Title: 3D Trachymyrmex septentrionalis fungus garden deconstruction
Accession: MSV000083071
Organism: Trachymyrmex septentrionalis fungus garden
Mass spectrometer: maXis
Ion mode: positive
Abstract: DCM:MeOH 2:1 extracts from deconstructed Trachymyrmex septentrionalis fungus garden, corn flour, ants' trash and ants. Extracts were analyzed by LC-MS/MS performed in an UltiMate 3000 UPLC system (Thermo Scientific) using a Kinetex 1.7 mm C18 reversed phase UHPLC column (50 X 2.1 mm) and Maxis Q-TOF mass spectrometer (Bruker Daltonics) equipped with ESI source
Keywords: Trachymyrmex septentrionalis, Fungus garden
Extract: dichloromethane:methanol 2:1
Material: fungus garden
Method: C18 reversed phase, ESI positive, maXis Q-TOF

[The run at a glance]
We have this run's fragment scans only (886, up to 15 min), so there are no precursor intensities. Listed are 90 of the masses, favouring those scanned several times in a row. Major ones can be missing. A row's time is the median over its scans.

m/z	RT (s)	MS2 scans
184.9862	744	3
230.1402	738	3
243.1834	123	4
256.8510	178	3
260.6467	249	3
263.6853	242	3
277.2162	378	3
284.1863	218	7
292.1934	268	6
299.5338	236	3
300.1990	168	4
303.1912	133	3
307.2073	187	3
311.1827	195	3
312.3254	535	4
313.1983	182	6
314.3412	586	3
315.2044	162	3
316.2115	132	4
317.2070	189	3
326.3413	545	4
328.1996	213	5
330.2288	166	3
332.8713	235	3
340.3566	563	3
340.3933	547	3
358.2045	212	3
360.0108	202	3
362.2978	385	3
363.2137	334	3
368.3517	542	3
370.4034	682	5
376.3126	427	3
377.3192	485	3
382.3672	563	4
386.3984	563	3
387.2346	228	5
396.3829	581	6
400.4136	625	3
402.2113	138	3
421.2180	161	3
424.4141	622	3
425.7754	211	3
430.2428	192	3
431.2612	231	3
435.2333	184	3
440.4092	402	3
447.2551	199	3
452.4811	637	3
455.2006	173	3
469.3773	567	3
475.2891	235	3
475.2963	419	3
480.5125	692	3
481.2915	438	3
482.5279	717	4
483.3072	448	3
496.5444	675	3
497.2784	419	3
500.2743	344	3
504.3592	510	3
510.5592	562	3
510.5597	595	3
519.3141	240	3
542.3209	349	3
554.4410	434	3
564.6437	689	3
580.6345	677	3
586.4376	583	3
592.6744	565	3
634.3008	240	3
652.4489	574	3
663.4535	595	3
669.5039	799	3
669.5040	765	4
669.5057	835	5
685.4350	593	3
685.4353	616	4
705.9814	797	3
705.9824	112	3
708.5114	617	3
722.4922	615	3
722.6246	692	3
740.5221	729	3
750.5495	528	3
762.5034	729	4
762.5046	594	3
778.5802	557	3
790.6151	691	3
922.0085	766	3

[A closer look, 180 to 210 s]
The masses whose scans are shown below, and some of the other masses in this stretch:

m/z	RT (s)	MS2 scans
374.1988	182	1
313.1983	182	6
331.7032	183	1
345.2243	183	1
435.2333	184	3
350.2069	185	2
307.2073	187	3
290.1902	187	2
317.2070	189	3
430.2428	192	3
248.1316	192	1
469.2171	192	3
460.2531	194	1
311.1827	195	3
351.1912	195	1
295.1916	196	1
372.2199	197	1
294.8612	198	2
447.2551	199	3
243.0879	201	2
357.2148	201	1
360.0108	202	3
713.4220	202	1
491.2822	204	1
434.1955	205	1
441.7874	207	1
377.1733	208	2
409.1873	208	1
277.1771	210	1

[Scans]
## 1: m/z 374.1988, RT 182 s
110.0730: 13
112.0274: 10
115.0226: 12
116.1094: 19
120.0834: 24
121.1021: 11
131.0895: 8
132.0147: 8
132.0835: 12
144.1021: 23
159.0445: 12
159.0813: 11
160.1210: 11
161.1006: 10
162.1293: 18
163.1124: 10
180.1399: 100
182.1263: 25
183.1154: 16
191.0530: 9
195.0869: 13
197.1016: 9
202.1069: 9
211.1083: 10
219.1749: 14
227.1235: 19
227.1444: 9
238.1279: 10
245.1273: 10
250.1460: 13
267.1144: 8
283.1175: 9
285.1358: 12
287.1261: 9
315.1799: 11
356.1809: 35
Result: Small ions: 162.1293 C11H16N+, 121.1021 C9H13+.

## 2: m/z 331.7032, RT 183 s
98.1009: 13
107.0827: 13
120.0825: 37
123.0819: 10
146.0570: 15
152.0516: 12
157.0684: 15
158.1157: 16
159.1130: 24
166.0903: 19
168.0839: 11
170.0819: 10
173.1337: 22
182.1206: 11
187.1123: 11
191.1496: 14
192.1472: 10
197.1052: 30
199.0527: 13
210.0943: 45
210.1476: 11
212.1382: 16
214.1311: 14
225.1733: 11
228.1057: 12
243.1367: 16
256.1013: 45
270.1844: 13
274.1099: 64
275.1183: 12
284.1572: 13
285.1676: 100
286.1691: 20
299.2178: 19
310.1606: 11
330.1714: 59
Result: Small ions: 123.0819 C8H11O+.

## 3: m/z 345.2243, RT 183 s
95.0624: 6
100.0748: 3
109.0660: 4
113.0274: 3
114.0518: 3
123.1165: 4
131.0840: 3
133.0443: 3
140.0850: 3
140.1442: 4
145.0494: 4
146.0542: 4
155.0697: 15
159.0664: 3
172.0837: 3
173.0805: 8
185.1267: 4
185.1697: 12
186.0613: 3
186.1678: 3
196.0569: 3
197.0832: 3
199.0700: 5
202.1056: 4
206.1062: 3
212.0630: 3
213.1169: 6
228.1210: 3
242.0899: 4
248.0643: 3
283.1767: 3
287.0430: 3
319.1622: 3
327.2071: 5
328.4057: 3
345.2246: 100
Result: Small ions: 140.1442 C9H18N+, 109.0660 C7H9O+.

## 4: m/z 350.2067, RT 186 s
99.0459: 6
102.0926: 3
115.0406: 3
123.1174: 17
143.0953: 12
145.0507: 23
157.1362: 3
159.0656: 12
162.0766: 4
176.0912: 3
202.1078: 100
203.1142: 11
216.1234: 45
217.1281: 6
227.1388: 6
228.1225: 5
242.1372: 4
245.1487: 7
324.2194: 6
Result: Small ions: 123.1174 C9H15+. Candidate ion formulas, none certain: C18H28N3O4+, score 0.47.

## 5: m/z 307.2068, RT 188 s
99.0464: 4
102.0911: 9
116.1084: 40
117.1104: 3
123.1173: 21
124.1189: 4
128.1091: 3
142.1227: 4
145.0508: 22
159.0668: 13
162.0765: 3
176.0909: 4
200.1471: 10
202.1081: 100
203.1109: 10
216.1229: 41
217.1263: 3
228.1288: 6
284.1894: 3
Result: Small ions: 123.1173 C9H15+, 116.1084 C6H14NO+.

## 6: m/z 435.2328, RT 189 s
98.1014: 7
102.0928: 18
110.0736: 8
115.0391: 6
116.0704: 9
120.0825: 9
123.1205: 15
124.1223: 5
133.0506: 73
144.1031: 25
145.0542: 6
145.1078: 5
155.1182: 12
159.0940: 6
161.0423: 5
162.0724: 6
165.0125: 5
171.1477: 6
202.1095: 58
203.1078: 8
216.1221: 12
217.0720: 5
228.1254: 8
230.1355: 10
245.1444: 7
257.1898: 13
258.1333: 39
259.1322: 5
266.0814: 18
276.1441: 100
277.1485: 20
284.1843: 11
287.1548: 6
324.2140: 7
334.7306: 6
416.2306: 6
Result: Small ions: 144.1031 C7H14NO2+, 116.0704 C5H10NO2+, 115.0391 C5H7O3+.

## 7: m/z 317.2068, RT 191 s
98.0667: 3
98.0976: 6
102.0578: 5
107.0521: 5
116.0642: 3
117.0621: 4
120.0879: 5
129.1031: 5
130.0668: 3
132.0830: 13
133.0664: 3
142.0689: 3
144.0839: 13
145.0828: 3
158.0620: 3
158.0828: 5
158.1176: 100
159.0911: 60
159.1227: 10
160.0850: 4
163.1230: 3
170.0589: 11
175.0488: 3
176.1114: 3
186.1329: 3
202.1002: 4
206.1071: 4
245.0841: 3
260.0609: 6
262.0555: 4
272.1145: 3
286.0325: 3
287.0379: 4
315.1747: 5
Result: Ion C15H29N2O5+, likely [M+H]+ of C15H28N2O5; structure open. Confidence 0.81. Class: Carboxylic acids and derivatives.
Peak formulas, by exact mass:
- 98.0976: C6H12N+
- 129.1031: C6H13N2O+ (C9H16O4 lost)
- 158.0828: C7H12NO3+ (C8H17NO2 lost)
- 158.1176: C8H16NO2+ (C7H13NO3 lost)
- 159.0911: C10H11N2+
- 170.0589: C8H10O4+•

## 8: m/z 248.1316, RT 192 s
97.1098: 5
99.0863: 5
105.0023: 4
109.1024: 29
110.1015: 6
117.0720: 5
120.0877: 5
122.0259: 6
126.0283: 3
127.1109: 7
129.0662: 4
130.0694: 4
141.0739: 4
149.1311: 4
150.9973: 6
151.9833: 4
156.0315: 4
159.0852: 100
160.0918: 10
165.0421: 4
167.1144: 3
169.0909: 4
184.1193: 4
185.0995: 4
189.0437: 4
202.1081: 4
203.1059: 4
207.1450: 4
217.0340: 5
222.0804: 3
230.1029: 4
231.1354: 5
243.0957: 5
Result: Tentative composition C11H22NO3S+. Confidence 0.58.
Peak formulas, by exact mass:
- 109.1024: C8H13+ (C3H9NO3S lost)
- 141.0739: C8H13S+ (C3H9NO3 lost)
- 159.0852: C8H15OS+ (C3H7NO2 lost)
- 185.0995: C10H17OS+ (CH5NO2 lost)

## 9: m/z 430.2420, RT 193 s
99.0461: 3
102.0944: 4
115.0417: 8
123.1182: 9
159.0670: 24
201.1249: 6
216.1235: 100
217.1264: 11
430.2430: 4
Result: [M+H]+ of C21H35NO8; best candidate, uncertain: COC(=O)CCC(=O)OCCN1C(C)(C)CC(OC(=O)CCC(=O)OC)CC1(C)C. A better scan would help confirm this. Confidence 0.60.
Peak formulas, by exact mass:
- 123.1182: C9H15+
- 216.1235: C10H18NO4+
- 430.2430: precursor
Structure candidates for C21H35NO8 [M+H]+, most likely first:
- COC(=O)CCC(=O)OCCN1C(C)(C)CC(OC(=O)CCC(=O)OC)CC1(C)C, p=0.60
- none of these, p=0.40

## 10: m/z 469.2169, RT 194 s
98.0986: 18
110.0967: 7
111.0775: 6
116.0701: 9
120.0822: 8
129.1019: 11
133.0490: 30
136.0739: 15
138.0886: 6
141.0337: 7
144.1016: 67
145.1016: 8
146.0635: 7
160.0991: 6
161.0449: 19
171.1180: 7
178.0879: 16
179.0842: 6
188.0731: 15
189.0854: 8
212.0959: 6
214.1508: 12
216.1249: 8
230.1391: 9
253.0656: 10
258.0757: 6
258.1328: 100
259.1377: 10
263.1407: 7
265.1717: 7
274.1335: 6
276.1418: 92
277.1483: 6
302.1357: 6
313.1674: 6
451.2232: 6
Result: Small ions: 171.1180 C13H15+, 145.1016 C11H13+, 120.0822 C8H10N+, 116.0701 C5H10NO2+, 110.0967 C7H12N+.

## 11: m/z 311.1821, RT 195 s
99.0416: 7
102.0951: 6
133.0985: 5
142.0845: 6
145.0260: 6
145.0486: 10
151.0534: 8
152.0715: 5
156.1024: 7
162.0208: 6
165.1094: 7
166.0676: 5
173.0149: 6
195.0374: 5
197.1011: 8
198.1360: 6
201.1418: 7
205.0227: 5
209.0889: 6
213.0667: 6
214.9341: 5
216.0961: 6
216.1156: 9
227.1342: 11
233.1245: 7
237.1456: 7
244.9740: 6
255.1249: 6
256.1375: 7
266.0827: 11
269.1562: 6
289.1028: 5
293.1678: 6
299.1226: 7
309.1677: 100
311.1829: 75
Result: Candidate ion formulas, none certain: C12H27N2O7+, score 0.16.

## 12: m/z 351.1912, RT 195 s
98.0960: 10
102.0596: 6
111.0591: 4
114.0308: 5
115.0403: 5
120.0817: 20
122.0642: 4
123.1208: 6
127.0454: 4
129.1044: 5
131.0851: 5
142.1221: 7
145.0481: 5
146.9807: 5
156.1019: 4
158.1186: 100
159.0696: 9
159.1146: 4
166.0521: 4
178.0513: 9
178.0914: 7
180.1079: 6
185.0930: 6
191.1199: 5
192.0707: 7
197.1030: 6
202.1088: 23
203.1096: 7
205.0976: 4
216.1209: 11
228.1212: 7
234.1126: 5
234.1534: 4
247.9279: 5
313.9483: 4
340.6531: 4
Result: Ion C18H27N2O5+, likely [M+H]+ of C18H26N2O5; structure open. Confidence 0.82.
Peak formulas, by exact mass:
- 98.0960: C6H12N+
- 115.0403: C5H7O3+
- 120.0817: C8H10N+
- 131.0851: C10H11+
- 142.1221: C8H16NO+
- 156.1019: C8H14NO2+ (C10H13NO3 lost)
- 158.1186: C8H16NO2+ (C10H11NO3 lost)
- 178.0513: C9H8NO3+ (C9H19NO2 lost)
- 185.0930: C8H13N2O3+ (C10H14O2 lost)
- 202.1088: C9H16NO4+ (C9H11NO lost)
- 205.0976: C11H13N2O2+ (C7H14O3 lost)
- 234.1126: C13H16NO3+ (C5H11NO2 lost)
Structure candidates for C18H26N2O5 [M+H]+, most likely first:
- CC(C)CC(NC(C)C(=O)O)C(=O)NC(Cc1ccccc1)C(=O)O, p=0.18
- CC(C)CC(NC(C)C(=O)NC(Cc1ccccc1)C(=O)O)C(=O)O, p=0.04
- none of these, p=0.78

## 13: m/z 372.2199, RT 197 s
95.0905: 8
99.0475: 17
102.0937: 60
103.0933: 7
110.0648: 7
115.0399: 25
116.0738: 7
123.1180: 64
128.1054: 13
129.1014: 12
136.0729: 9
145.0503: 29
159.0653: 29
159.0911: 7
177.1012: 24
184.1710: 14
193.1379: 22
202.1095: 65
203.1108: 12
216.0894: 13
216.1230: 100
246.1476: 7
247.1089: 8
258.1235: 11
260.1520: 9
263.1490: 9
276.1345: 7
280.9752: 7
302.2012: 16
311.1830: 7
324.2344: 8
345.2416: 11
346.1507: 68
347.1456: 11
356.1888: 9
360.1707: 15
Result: Small ions: 123.1180 C9H15+, 115.0399 C5H7O3+.

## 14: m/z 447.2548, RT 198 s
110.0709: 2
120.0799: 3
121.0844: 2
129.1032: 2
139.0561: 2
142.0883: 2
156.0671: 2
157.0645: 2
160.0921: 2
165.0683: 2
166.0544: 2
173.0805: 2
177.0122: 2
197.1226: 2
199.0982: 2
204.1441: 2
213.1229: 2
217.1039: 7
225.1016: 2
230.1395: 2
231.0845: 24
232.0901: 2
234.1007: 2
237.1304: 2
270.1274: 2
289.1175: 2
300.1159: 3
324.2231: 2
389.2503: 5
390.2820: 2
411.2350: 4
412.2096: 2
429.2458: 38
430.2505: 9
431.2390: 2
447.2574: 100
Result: Ion C20H40NaO9+, likely [M+Na]+ of C20H40O9; structure open. A better scan would help confirm this. Confidence 0.73.
Peak formulas, by exact mass:
- 157.0645: C11H9O+
- 173.0805: C8H13O4+
- 199.0982: C10H15O4+
- 231.0845: C8H16NaO6+
- 389.2503: C18H38NaO7+ (C2H2O2 lost)
- 429.2458: C20H38NaO8+ (H2O lost)
- 447.2574: precursor

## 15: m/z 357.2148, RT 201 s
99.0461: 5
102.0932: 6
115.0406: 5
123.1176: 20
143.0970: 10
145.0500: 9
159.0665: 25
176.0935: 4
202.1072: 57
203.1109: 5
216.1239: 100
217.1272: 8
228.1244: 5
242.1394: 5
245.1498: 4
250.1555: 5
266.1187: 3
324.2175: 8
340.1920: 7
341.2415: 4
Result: Reads as magnesium adduct ion (MgC17H34N2O2Cl+). Confidence 0.51.

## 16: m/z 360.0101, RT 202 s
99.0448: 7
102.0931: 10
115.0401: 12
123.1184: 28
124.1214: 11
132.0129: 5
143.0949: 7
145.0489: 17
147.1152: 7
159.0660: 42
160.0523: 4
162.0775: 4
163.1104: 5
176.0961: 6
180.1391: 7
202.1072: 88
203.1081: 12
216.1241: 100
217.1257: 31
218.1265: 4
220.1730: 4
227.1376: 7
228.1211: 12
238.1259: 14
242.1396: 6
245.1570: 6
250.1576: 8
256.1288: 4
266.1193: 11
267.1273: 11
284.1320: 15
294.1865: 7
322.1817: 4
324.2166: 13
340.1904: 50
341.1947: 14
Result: Small ions: 115.0401 C5H7O3+, 99.0448 C5H7O2+.

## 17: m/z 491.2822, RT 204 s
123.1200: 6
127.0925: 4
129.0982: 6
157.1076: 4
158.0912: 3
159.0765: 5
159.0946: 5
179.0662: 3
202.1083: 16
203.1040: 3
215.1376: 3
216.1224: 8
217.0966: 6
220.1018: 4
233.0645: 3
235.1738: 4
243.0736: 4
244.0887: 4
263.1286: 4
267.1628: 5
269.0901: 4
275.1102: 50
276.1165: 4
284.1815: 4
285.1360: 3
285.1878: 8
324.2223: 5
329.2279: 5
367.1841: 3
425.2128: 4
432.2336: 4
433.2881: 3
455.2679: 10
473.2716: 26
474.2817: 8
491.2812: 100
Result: Precursor loses H2O to 473.2716. Small ions: 159.0765 C6H11N2O3+.

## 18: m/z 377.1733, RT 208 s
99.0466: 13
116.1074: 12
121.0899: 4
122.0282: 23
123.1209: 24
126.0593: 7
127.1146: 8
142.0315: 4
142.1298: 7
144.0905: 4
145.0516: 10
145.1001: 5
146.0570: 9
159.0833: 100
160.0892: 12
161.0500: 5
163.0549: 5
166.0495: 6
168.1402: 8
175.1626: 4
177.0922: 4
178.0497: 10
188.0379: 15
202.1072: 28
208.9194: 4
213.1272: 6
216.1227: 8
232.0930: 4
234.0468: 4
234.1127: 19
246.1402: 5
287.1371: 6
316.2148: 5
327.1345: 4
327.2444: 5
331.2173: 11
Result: Ion C16H29N2O6S+, likely [M+H]+ of C16H28N2O6S; structure open. A better scan would help confirm this. Confidence 0.90.
Peak formulas, by exact mass:
- 116.1074: C6H14NO+
- 122.0282: C3H8NO2S+
- 142.0315: C6H8NOS+
- 159.0833: C8H15OS+
- 166.0495: C8H8NO3+
- 178.0497: C9H8NO3+
- 188.0379: C7H10NO3S+ (C9H19NO3 lost)
- 202.1072: C9H16NO4+ (C7H13NO2S lost)
- 213.1272: C15H17O+
- 216.1227: C10H18NO4+ (C6H11NO2S lost)
- 234.1127: C13H16NO3+
Structure candidates for C16H28N2O6S [M+H]+, most likely first:
- CCCCCC(=O)CCSCC(NC(=O)CCC(N)C(=O)O)C(=O)O (in silico), p=0.17
- none of these, p=0.83

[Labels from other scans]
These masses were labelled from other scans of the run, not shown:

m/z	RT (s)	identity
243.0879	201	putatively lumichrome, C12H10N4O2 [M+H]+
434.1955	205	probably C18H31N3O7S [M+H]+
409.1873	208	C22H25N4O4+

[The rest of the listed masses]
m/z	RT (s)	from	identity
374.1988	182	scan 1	unknown
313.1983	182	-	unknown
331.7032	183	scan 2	unknown
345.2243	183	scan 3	unknown
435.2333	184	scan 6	unknown
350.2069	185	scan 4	unknown
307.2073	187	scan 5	unknown
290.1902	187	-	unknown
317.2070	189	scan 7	probably C15H28N2O5 [M+H]+
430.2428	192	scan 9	tentatively COC(=O)CCC(=O)OCCN1C(C)(C)CC(OC(=O)CCC(=O)OC)CC1(C)C, C21H35NO8 [M+H]+, usually a lab contaminant
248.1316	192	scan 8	tentatively C11H22NO3S+
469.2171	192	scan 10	unknown
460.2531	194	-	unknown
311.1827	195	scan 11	unknown
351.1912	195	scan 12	probably C18H26N2O5 [M+H]+
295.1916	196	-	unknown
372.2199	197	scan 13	unknown
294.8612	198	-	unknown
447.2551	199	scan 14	probably C20H40O9 [M+Na]+
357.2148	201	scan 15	probably a magnesium adduct ion
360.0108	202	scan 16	unknown
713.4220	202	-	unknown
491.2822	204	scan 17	unknown
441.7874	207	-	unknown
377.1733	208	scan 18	probably C16H28N2O6S [M+H]+
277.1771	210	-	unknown